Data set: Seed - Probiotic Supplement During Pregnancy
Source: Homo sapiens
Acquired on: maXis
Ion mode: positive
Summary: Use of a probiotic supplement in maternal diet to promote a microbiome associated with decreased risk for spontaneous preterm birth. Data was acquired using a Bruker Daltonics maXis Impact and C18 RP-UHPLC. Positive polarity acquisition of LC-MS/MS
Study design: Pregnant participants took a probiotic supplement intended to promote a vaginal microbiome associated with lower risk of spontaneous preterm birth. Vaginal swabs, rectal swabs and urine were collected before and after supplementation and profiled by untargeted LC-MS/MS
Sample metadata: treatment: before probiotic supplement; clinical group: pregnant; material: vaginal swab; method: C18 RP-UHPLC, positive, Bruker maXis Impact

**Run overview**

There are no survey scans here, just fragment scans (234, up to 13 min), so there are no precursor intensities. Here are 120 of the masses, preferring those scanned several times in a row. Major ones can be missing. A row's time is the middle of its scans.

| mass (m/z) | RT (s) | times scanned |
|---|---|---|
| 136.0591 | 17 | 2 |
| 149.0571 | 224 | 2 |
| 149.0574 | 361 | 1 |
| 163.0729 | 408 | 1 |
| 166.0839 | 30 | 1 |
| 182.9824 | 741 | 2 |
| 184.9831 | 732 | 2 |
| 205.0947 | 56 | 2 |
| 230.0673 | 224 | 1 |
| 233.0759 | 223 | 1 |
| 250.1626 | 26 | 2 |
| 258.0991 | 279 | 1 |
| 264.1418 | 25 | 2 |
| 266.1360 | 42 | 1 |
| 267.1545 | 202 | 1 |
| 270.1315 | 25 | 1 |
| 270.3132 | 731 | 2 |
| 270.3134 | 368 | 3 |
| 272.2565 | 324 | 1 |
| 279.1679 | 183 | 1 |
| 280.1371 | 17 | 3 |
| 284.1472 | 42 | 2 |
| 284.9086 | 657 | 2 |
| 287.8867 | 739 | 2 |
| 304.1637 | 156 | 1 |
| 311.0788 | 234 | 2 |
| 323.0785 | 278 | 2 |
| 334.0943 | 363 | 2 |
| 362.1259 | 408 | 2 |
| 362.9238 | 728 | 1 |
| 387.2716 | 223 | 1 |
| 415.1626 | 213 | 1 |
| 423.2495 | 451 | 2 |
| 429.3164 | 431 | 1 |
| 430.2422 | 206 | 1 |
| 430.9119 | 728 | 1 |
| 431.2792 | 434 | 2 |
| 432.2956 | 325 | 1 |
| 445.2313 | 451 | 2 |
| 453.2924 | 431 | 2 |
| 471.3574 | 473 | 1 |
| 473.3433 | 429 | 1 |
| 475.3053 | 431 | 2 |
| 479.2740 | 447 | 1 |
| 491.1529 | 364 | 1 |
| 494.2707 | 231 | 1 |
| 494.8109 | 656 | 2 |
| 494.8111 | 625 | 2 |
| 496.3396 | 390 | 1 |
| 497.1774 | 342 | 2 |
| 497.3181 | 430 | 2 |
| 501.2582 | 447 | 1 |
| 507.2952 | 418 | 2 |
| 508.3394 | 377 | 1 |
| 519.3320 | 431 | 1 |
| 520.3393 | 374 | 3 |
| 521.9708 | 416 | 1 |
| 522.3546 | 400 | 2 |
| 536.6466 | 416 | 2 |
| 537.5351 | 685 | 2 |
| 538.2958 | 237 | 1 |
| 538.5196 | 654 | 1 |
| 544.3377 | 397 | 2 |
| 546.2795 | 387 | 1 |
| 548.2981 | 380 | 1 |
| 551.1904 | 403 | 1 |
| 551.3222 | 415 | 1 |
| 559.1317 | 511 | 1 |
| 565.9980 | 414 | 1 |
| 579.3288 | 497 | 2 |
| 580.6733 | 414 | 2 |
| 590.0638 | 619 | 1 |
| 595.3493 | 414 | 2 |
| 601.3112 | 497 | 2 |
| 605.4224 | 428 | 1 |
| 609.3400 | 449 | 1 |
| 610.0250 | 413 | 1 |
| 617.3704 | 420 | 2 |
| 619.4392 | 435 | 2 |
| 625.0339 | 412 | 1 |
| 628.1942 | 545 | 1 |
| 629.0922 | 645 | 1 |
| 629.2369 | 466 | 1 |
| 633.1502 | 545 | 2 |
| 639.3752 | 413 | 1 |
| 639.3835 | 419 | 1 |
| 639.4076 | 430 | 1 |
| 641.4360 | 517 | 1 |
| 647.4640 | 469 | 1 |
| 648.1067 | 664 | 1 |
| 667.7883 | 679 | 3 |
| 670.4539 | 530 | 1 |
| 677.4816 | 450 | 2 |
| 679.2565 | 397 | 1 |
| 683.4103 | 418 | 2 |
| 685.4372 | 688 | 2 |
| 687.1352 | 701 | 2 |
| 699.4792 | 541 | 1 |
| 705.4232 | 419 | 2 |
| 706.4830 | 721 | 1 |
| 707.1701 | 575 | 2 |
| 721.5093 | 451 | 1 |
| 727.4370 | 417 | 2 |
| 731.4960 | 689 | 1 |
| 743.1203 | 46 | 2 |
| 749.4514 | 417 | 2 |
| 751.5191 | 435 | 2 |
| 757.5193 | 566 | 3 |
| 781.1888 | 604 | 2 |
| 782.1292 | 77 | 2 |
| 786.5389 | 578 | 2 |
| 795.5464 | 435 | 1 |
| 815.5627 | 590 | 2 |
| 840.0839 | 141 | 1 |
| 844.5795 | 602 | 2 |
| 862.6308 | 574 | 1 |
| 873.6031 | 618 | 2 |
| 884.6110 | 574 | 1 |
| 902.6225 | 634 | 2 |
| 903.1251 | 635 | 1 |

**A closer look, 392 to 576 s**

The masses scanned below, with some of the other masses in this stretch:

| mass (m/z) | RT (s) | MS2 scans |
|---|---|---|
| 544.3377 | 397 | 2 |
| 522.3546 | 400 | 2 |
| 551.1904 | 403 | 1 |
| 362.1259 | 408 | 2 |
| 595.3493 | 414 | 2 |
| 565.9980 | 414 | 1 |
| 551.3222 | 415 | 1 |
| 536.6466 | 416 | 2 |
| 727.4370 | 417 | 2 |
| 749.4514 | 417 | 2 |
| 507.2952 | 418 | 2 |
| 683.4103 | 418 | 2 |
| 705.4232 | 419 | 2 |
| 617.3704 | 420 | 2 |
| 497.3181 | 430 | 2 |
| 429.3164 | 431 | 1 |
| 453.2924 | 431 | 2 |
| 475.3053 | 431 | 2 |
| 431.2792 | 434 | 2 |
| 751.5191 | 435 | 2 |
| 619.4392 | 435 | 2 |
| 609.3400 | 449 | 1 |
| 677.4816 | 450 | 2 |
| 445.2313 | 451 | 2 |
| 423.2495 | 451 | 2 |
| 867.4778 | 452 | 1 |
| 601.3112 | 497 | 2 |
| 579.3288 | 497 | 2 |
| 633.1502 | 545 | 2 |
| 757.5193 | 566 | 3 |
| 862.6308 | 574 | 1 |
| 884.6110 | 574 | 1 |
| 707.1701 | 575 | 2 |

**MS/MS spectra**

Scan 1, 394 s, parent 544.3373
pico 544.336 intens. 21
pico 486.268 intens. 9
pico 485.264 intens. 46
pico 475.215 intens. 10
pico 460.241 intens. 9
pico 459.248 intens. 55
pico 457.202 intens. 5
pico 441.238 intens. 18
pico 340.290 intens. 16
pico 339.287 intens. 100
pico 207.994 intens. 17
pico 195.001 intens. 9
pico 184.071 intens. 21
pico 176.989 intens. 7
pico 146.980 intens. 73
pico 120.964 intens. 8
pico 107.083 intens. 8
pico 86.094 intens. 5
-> Best ion formula, uncertain: C28H51NO7P+. (p = 0.66) Likely class: Glycerophospholipids.

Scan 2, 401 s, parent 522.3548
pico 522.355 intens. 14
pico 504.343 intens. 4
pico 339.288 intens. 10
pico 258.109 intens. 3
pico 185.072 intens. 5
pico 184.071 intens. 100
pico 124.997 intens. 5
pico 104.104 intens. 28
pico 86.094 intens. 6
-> Ion formula C26H53NO7P+; adduct and structure open. A better scan would help confirm this.

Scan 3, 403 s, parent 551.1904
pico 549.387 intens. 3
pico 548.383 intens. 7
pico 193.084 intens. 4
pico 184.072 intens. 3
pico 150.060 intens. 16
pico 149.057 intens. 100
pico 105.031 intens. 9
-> Best ion formula, uncertain: C30H31O10+. A better scan would help confirm this. Some main peaks are unassigned, so the spectrum may be mixed.

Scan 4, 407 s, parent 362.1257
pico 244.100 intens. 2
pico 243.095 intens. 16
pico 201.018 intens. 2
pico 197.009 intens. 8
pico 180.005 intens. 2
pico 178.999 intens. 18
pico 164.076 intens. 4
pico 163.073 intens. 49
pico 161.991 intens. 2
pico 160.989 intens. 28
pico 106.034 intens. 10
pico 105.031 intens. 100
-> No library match. Ranked ion formulas (unconfirmed): C13H25NNaO7S+ 0.11.

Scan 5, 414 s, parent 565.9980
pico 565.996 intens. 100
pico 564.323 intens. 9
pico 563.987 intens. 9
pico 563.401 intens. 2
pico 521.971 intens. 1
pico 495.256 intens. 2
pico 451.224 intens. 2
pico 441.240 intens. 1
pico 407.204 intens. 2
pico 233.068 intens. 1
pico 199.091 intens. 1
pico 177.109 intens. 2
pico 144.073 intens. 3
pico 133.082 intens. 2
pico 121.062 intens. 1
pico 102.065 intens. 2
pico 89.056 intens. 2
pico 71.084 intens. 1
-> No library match. No confident formula. Small ions: 71.084 C5H11+.

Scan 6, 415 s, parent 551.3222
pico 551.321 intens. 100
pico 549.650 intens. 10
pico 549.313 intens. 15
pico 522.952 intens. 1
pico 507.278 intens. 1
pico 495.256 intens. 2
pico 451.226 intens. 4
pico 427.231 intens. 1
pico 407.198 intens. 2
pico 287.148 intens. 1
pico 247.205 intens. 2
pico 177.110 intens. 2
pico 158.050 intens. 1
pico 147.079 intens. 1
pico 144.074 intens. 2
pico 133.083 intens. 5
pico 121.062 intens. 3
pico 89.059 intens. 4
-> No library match. No confident formula. Losses from the precursor: C4H8 to 495.256. Small ions: 89.059 C4H9O2+.

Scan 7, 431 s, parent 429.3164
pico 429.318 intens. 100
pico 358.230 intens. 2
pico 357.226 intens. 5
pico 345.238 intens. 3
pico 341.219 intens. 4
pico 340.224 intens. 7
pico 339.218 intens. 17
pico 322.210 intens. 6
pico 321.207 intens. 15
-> Best ion formula, uncertain: C24H45O6+. A better scan would help confirm this.

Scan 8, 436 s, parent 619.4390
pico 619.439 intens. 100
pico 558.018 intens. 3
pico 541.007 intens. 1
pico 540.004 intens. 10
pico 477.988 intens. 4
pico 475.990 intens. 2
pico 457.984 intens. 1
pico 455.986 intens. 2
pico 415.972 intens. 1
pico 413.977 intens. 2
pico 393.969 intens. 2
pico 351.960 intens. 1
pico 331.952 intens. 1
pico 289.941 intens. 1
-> Best ion formula, uncertain: C31H64NaO10+. This ion alone may not settle the call.

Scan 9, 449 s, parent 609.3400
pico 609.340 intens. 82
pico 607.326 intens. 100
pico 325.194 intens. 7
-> Best ion formula, uncertain: C34H50NaO8+. A better scan would help confirm this.

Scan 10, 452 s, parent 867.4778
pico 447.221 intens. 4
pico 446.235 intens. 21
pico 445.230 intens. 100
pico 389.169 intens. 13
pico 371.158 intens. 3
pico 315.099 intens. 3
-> Best ion formula, uncertain: C40H78NaO14P2+. (p = 0.73)

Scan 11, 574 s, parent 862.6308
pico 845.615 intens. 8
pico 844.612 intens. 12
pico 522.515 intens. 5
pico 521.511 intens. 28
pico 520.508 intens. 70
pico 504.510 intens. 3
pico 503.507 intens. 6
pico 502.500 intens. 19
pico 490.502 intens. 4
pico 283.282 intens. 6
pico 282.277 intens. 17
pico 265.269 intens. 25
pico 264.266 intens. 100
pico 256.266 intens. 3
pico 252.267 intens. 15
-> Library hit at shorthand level: Hex2Cer 18:1;O2/16:0 | C46H87NO13 | [M+H]+. Class: dihexosylceramide.

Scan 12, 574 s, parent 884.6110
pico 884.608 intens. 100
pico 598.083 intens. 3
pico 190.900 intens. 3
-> Comes out with scan 11, and together they fit one molecule, C46H87NO13, as [M+H]+ there and [M+Na]+ here. So this ion is probably C46H87NNaO13+.

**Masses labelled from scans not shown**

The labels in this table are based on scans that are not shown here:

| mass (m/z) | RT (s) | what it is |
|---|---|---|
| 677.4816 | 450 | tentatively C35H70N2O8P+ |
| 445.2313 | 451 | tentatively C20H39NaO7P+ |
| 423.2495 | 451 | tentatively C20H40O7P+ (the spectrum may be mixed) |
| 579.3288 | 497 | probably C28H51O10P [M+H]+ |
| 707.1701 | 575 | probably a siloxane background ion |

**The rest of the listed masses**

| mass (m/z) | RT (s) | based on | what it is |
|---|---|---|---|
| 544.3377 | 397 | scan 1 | tentatively C28H51NO7P+ |
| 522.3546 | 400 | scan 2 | probably C26H53NO7P+ |
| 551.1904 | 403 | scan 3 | tentatively C30H31O10+ (the spectrum may be mixed) |
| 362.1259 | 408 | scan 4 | unknown |
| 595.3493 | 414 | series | probably an ethoxylated polymer, one of a series 44.026 Da apart in neutral mass |
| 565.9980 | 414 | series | probably an ethoxylated polymer, one of a series 44.026 Da apart in neutral mass |
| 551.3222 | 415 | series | probably an ethoxylated polymer, one of a series 44.026 Da apart in neutral mass |
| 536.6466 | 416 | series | probably an ethoxylated polymer, one of a series 44.026 Da apart in neutral mass |
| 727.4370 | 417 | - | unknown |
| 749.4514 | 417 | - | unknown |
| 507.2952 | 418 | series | probably an ethoxylated polymer, one of a series 44.026 Da apart in neutral mass |
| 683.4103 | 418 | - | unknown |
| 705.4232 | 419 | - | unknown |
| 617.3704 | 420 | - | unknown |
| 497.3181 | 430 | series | probably an ethoxylated polymer, one of a series 44.026 Da apart in neutral mass |
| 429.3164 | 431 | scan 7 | tentatively C24H45O6+ |
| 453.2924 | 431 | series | probably an ethoxylated polymer, one of a series 44.026 Da apart in neutral mass |
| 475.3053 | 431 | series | probably an ethoxylated polymer, one of a series 44.026 Da apart in neutral mass |
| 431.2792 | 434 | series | probably an ethoxylated polymer, one of a series 44.026 Da apart in neutral mass |
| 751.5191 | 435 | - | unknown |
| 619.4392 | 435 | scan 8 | tentatively C31H64NaO10+ |
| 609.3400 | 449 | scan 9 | tentatively C34H50NaO8+ |
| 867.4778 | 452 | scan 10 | tentatively C40H78NaO14P2+ |
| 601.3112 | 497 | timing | probably [M+Na]+ of the molecule that gives 579.3288 (C28H51O10P) |
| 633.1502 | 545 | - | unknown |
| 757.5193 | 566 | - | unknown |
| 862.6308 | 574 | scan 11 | putatively Hex2Cer 18:1;O2/16:0, C46H87NO13 [M+H]+ |
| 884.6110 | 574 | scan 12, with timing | probably [M+Na]+ of the molecule that gives 862.6308 (putatively Hex2Cer 18:1;O2/16:0) |

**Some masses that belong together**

- At 497 s, 2 masses probably come from one molecule, C28H51O10P: 579.3288 [M+H]+ and 601.3112 [M+Na]+.
- At 574 s, 2 masses probably come from one molecule, putatively Hex2Cer 18:1;O2/16:0 (C46H87NO13): 862.6308 [M+H]+ and 884.6110 [M+Na]+.